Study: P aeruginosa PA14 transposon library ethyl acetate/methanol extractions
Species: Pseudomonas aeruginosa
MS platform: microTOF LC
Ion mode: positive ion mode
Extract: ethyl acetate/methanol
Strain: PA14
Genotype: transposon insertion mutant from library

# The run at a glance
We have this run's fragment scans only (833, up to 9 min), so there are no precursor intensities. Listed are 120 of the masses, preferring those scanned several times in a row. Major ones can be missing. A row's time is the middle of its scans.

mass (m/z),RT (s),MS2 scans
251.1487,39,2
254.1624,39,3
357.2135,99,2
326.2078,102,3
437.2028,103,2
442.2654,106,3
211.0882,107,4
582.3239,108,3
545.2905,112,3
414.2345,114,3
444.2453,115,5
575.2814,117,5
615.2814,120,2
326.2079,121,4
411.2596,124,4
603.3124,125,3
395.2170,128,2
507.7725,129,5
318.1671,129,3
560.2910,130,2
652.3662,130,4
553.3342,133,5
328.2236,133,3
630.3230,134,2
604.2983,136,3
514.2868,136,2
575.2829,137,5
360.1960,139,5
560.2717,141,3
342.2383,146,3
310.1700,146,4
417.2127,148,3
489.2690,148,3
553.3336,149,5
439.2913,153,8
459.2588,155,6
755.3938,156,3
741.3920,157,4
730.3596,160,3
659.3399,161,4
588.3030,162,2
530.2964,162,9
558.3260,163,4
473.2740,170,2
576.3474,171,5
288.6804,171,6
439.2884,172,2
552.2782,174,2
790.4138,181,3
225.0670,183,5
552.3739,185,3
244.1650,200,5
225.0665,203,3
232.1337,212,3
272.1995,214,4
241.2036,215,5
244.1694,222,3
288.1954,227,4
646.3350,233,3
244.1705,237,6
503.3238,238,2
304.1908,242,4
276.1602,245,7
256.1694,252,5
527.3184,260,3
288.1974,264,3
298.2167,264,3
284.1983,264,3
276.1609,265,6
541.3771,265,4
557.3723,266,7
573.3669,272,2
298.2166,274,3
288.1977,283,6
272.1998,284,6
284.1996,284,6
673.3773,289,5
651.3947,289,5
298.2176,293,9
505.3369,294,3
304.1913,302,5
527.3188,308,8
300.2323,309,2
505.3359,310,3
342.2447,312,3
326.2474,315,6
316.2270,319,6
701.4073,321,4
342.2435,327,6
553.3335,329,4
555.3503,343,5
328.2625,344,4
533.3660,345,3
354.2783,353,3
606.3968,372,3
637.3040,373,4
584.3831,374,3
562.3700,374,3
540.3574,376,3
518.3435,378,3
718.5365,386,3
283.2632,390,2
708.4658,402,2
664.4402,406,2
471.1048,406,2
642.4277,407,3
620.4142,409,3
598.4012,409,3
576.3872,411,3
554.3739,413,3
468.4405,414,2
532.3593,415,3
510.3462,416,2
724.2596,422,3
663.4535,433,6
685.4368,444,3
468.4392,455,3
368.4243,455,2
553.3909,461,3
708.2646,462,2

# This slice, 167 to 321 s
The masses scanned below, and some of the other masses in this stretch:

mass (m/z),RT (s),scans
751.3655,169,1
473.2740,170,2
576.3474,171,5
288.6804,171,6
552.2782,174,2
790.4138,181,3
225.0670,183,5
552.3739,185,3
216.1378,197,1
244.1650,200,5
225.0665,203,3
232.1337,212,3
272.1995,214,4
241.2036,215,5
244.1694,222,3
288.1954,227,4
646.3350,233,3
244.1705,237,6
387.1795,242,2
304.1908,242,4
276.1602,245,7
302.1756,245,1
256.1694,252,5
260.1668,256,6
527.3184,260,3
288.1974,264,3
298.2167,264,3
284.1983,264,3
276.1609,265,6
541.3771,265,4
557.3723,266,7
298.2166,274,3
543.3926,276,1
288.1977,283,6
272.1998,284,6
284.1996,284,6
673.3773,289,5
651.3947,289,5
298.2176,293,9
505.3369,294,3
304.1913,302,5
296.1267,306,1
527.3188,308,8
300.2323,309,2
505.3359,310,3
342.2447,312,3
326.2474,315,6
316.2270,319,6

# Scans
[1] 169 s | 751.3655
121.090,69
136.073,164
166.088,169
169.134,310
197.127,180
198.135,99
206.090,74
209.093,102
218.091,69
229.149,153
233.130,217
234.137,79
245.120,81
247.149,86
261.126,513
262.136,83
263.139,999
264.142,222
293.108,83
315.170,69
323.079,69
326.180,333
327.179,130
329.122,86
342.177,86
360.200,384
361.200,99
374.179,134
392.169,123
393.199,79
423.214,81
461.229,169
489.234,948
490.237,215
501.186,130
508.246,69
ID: Best ion formula, uncertain: C38H51N6O10+. (p = 0.58).
Annotated peaks:
- m/z 166.088 C9H12NO2+
- m/z 169.134 C9H17N2O+
- m/z 197.127 C10H17N2O2+
- m/z 198.135 C8H16N5O+
- m/z 209.093 C10H13N2O3+
- m/z 218.091 C11H12N3O2+
- m/z 234.137 C11H16N5O+
- m/z 262.136 C17H16N3+
- m/z 263.139 C14H19N2O3+
- m/z 315.170 C18H23N2O3+
Candidates for C38H50N6O10 [M+H]+, with the chance of each:
- CC(C)C(NC(=O)C(N)Cc1ccc(O)cc1)C(=O)N1CCCC1C(=O)NC(CCC(=O)O)C(=O)N1CCCC1C(=O)NC(Cc1ccccc1)C(=O)O (0.33)
- CC(C)C(NC(=O)C1CCCN1C(=O)C(N)Cc1ccc(O)cc1)C(=O)NC(CCC(=O)O)C(=O)N1CCCC1C(=O)NC(Cc1ccccc1)C(=O)O (0.06)
- beta-Casomorphin (1-6), CC(C)C(NC(=O)C(Cc1ccccc1)NC(=O)C1CCCN1C(=O)C(N)Cc1ccc(O)cc1)C(=O)NC(CCC(=O)O)C(=O)N1CCCC1C(=O)O (0.05)
- something else (0.56)

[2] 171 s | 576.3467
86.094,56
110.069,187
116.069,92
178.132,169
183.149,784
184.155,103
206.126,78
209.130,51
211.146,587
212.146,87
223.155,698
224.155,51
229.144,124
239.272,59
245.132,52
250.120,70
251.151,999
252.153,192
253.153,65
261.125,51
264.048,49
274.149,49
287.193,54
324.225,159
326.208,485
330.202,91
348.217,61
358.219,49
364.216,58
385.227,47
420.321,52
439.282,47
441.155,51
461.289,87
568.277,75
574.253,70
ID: Best ion formula, uncertain: C28H46N7O6+. A better scan would help confirm this. (p = 0.57).
Annotated peaks:
- m/z 178.132 C10H16N3+
- m/z 183.149 C10H19N2O+
- m/z 209.130 C11H17N2O2+
- m/z 239.272 C17H35+
- m/z 245.132 C19H17+
- m/z 287.193 C14H27N2O4+
Candidates for C28H45N7O6 [M+H]+, with the chance of each:
- CC(C)CC(NC(=O)C1CCCN1C(=O)C(CC(C)C)NC(=O)C(N)Cc1cnc[nH]1)C(=O)N1CCCC1C(=O)O (0.21)
- something else (0.79)

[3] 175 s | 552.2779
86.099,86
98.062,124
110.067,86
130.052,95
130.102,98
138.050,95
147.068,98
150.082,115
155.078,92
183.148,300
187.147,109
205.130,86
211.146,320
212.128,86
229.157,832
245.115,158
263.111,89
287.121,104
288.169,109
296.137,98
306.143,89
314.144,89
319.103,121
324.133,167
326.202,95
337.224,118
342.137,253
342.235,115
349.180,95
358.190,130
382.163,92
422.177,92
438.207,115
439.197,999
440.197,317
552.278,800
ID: Best ion formula, uncertain: C27H39N5NaO6+. This ion alone may not settle the call. (p = 0.71).
Annotated peaks:
- m/z 130.052 C5H8NO3+
- m/z 147.068 C7H7N4+
- m/z 552.278 precursor

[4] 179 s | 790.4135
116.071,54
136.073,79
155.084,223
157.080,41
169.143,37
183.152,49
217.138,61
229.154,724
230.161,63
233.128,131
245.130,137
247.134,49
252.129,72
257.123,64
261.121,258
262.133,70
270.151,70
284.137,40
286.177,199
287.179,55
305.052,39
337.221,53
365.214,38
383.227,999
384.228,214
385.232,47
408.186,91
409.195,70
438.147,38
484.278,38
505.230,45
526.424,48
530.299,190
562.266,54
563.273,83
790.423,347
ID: Tentatively CCC(C)C(NC(=O)C1CCCN1C(=O)CNC(=O)C1CCCN1C(=O)C(Cc1ccccc1)NC(=O)C1CCCN1C(=O)C(N)Cc1ccc(O)cc1)C(=O)O or a related isomer (C41H55N7O9, [M+H]+). (p = 0.61).
Annotated peaks:
- m/z 116.071 C5H10NO2+
- m/z 155.084 C12H11+
- m/z 229.154 C11H21N2O3+
- m/z 230.161 C9H20N5O2+
- m/z 233.128 C13H17N2O2+
- m/z 247.134 C15H19O3+
- m/z 252.129 C7H18N5O5+

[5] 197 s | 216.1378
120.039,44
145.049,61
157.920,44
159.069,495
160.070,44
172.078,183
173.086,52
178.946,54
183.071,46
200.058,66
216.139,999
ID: C14H18NO+; most likely C14H17NO as [M+H]+. No structure assigned. A better scan would help confirm this. (p = 0.80)

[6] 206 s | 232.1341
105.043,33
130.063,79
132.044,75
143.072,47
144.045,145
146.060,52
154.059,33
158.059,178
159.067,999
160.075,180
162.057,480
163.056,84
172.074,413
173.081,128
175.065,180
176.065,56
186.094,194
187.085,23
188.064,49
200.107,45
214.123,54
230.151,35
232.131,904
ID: Tentatively 1-hydroxy-2-pentylquinolin-4-one, CCCCCc1cc(=O)c2ccccc2n1O (C14H17NO2, [M+H]+). (p = 0.57).
Annotated peaks:
- m/z 132.044 C8H6NO+ (C6H12O lost)
- m/z 144.045 C9H6NO+ (C5H12O lost)
- m/z 146.060 C9H8NO+ (C5H10O lost)
- m/z 158.059 C10H8NO+ (C4H10O lost)
- m/z 160.075 C10H10NO+ (C4H8O lost)
- m/z 172.074 C11H10NO+ (C3H8O lost)
- m/z 200.107 C13H14NO+ (CH4O lost)
- m/z 214.123 C14H16NO+ (H2O lost)
- m/z 232.131 precursor
Candidates for C14H17NO2 [M+H]+, with the chance of each:
- 1-hydroxy-2-pentylquinolin-4-one, CCCCCc1cc(=O)c2ccccc2n1O (0.57)
- something else (0.43)

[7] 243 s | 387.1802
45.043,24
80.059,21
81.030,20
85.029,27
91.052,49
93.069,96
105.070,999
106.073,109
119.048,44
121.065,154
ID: Tentatively Cc1ccc(C2OC3COC(c4ccc(C)cc4)OC3C(C(O)CO)O2)cc1 (C22H26O6, [M+H]+). (p = 0.63).
Annotated peaks:
- m/z 93.069 C7H9+
- m/z 105.070 C8H9+
- m/z 119.048 C8H7O+
- m/z 121.065 C8H9O+
Candidates for C22H26O6 [M+H]+, with the chance of each:
- Cc1ccc(C2OC3COC(c4ccc(C)cc4)OC3C(C(O)CO)O2)cc1 (0.63)
- Cc1ccccc1C1OC2COC(c3ccccc3C)OC2C(C(O)CO)O1 (0.03)
- something else (0.34)

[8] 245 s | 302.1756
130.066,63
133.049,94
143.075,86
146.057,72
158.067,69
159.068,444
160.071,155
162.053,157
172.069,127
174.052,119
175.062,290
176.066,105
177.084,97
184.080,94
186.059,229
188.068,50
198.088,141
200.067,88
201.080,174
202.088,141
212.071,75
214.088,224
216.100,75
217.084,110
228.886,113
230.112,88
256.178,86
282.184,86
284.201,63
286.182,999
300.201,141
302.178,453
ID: C18H24NO3+; most likely C18H23NO3 as [M+H]+. No structure assigned.

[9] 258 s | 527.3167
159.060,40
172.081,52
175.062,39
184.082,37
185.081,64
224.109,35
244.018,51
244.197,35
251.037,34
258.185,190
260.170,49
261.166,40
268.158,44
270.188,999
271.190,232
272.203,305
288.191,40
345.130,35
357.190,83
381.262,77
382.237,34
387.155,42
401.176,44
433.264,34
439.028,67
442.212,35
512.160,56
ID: Best ion formula, uncertain: C26H48NaO9+. A better scan would help confirm this. Some main peaks are unassigned, so the spectrum may be mixed.

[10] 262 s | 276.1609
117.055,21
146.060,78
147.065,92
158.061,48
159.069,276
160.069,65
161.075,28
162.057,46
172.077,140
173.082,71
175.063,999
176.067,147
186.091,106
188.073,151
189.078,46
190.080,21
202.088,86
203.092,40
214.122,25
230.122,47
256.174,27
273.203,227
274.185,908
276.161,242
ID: Best ion formula, uncertain: C16H22NO3+. A better scan would help confirm this. (p = 0.55).
Annotated peaks:
- m/z 146.060 C9H8NO+ (C7H14O2 lost)
- m/z 158.061 C10H8NO+ (C6H14O2 lost)
- m/z 172.077 C11H10NO+ (C5H12O2 lost)
- m/z 186.091 C12H12NO+ (C4H10O2 lost)
- m/z 188.073 C11H10NO2+ (C5H12O lost)
- m/z 202.088 C12H12NO2+ (C4H10O lost)
- m/z 276.161 precursor
Candidates, with the chance of each:
- 2-heptyl-1,3-dihydroxyquinolin-4-one, CCCCCCCc1c(O)c(=O)c2ccccc2n1O as [M+H]+ (0.06)
- 1-hydroxy-2-(7-hydroxyheptyl)quinolin-1-ium-4-ol, OCCCCCCCc1cc(O)c2ccccc2[n+]1O as [M+H]+ (0.05)
- 3-hydroxy-2-(7-hydroxyheptyl)-1H-quinolin-4-one, OCCCCCCCc1nc2ccccc2c(O)c1O as [M+H]+ (in silico) (0.05)
- something else (0.84)

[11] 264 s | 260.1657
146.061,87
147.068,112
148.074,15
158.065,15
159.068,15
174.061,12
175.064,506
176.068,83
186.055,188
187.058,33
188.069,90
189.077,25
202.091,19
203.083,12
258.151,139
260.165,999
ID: C16H22NO2+; most likely C16H21NO2 as [M+H]+. No structure assigned. (p = 0.78).
Annotated peaks:
- m/z 146.061 C9H8NO+ (C7H14O lost)
- m/z 188.069 C11H10NO2+ (C5H12 lost)
- m/z 260.165 precursor
Candidates for C16H21NO2 [M+H]+, with the chance of each:
- 2-heptyl-3-hydroxy-4(1H)-Quinolone, CCCCCCCc1nc2ccccc2c(O)c1O (0.38)
- something else (0.62)

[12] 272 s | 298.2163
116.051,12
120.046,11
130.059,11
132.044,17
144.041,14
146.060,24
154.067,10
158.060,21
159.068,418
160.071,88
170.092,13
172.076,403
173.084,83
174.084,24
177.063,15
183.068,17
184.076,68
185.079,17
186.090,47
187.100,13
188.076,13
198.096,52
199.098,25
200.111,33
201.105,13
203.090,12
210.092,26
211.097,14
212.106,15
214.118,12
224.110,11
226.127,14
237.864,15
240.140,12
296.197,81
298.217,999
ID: Tentatively CCCCCCCCC=CCc1cc(=O)c2ccccc2[nH]1 or a related isomer (C20H27NO, [M+H]+). (p = 0.51).
Annotated peaks:
- m/z 146.060 C9H8NO+ (C11H20 lost)
- m/z 158.060 C10H8NO+ (C10H20 lost)
- m/z 172.076 C11H10NO+ (C9H18 lost)
- m/z 184.076 C12H10NO+ (C8H18 lost)
- m/z 186.090 C12H12NO+ (C8H16 lost)
- m/z 298.217 precursor

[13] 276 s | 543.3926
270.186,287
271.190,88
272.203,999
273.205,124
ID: Best ion formula, uncertain: C36H51N2O2+. (p = 0.76).
Annotated peaks:
- m/z 270.186 C18H24NO+
- m/z 272.203 C18H26NO+

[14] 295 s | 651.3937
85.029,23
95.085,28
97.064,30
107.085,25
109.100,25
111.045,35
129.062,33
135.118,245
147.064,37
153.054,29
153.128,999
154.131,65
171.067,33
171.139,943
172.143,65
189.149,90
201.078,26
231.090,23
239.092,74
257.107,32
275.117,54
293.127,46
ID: Tentatively Rha-Rha-C10-C10, CCCCCCCC(CC(=O)O)OC(=O)CC(CCCCCCC)OC1OC(C)C(O)C(O)C1OC1OC(C)C(O)C(O)C1O or a related isomer (C32H58O13, [M+H]+). (p = 0.62). Likely class: Fatty Acyls.
Annotated peaks:
- m/z 135.118 C10H15+
- m/z 153.128 C10H17O+
- m/z 171.139 C10H19O2+
- m/z 189.149 C10H21O3+
- m/z 239.092 C12H15O5+

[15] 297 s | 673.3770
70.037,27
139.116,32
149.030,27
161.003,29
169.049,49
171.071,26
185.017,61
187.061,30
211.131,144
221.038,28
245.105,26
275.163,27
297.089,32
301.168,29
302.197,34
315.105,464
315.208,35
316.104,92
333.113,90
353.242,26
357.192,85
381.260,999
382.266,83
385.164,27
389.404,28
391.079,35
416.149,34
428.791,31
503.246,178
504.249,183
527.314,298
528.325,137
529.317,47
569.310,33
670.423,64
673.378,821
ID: Comes out with scan 14, and together they fit one molecule, C32H58O13, as [M+H]+ there and [M+Na]+ here. Tentatively Rha-Rha-C10-C10, CCCCCCCC(CC(=O)O)OC(=O)CC(CCCCCCC)OC1OC(C)C(O)C(O)C1OC1OC(C)C(O)C(O)C1O or a related isomer (C32H58O13, [M+Na]+). (p = 0.64).
Annotated peaks:
- m/z 527.314 C26H48NaO9+ (C6H10O4 lost)
- m/z 673.378 precursor

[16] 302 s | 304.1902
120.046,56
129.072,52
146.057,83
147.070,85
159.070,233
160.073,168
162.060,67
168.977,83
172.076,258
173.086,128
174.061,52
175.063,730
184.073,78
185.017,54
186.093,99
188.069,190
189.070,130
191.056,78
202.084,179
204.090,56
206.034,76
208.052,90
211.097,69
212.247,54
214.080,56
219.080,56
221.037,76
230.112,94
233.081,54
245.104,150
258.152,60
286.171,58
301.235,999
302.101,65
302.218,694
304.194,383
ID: The ion is C18H26NO3+. Some main peaks are unassigned, so the spectrum may be mixed.

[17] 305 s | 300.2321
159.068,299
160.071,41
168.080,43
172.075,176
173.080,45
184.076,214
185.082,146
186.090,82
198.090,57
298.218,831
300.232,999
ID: The ion is C20H30NO+.

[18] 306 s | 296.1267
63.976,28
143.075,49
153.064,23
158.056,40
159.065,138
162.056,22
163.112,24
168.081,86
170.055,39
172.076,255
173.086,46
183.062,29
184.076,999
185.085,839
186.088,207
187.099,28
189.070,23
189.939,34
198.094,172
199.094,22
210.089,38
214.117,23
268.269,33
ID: Probably not a sample metabolite as such: calcium adduct ion, CaC14H24O4+. (p = 0.65)

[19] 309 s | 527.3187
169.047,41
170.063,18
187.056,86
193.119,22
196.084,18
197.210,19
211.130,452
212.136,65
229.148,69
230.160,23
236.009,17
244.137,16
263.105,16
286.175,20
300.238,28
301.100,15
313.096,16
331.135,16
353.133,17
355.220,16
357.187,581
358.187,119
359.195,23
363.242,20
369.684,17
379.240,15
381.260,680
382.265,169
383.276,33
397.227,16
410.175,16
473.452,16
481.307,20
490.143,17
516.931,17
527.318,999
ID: [M+Na]+ of C26H48O9; probably Rha-C10-C10, CCCCCCCC(CC(=O)O)OC(=O)CC(CCCCCCC)OC1OC(C)C(O)C(O)C1O or a near isomer. (p = 0.79). Likely class: Fatty Acyls.
Annotated peaks:
- m/z 169.047 C6H10NaO4+
- m/z 211.130 C10H20NaO3+
- m/z 381.260 C20H38NaO5+ (C6H10O4 lost)
- m/z 527.318 precursor

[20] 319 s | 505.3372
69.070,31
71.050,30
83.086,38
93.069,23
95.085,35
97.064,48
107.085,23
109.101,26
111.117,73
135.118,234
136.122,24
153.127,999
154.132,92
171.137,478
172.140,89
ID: Appears at about the same time as scan 19, and the two masses fit one molecule, C26H48O9, as [M+Na]+ there and [M+H]+ here. [M+H]+ of C26H48O9; probably Rha-C10-C10, CCCCCCCC(CC(=O)O)OC(=O)CC(CCCCCCC)OC1OC(C)C(O)C(O)C1O or a near isomer. (p = 0.79).
Annotated peaks:
- m/z 97.064 C6H9O+
- m/z 111.117 C8H15+
- m/z 135.118 C10H15+
- m/z 153.127 C10H17O+
- m/z 171.137 C10H19O2+

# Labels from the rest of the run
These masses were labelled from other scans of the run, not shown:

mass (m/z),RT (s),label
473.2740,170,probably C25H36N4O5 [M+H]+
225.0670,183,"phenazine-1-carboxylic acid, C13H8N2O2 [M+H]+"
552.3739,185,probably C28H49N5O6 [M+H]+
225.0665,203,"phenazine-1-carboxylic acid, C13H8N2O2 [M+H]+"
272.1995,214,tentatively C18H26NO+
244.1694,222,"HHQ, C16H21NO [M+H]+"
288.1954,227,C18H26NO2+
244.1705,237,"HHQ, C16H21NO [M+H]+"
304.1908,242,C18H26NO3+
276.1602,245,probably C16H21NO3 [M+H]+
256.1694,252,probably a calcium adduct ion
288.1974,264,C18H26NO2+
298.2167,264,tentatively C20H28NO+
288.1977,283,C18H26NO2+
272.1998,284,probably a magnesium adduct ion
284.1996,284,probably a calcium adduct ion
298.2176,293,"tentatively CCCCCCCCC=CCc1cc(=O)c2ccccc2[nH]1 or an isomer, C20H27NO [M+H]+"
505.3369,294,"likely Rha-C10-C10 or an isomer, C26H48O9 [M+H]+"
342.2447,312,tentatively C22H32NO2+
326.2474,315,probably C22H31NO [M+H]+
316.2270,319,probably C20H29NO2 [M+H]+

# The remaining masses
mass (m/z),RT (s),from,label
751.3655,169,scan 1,tentatively C38H51N6O10+
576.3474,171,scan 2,tentatively C28H46N7O6+
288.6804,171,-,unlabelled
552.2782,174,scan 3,tentatively C27H39N5NaO6+
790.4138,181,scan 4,"tentatively CCC(C)C(NC(=O)C1CCCN1C(=O)CNC(=O)C1CCCN1C(=O)C(Cc1ccccc1)NC(=O)C1CCCN1C(=O)C(N)Cc1ccc(O)cc1)C(=O)O or an isomer, C41H55N7O9 [M+H]+"
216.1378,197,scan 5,probably C14H17NO [M+H]+
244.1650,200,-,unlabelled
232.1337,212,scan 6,"tentatively 1-hydroxy-2-pentylquinolin-4-one, C14H17NO2 [M+H]+"
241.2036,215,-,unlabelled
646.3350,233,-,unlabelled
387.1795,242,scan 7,"tentatively Cc1ccc(C2OC3COC(c4ccc(C)cc4)OC3C(C(O)CO)O2)cc1, C22H26O6 [M+H]+"
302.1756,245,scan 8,probably C18H23NO3 [M+H]+
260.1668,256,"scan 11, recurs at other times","probably C16H21NO2 [M+H]+ (perhaps background, or a peak's tail)"
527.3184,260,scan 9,tentatively C26H48NaO9+ (the spectrum may be mixed)
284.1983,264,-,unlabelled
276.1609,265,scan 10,tentatively C16H22NO3+
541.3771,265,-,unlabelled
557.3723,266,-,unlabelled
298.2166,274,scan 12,"tentatively CCCCCCCCC=CCc1cc(=O)c2ccccc2[nH]1 or an isomer, C20H27NO [M+H]+"
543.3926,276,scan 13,tentatively C36H51N2O2+
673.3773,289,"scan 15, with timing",probably [M+Na]+ of the molecule that gives 651.3947 (tentatively Rha-Rha-C10-C10 or an isomer)
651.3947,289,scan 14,"tentatively Rha-Rha-C10-C10 or an isomer, C32H58O13 [M+H]+"
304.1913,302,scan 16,probably C18H26NO3+ (the spectrum may be mixed)
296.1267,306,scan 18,probably a calcium adduct ion
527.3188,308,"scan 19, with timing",probably [M+Na]+ of the molecule that gives 505.3359 (likely Rha-C10-C10 or an isomer)
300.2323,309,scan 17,probably C20H30NO+
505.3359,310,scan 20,"likely Rha-C10-C10 or an isomer, C26H48O9 [M+H]+"

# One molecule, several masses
- At 289 s, 2 masses probably come from one molecule, tentatively Rha-Rha-C10-C10 or an isomer (C32H58O13): 651.3947 [M+H]+ and 673.3773 [M+Na]+.
- At 310 s, 2 masses probably come from one molecule, likely Rha-C10-C10 or an isomer (C26H48O9): 505.3359 [M+H]+ and 527.3188 [M+Na]+.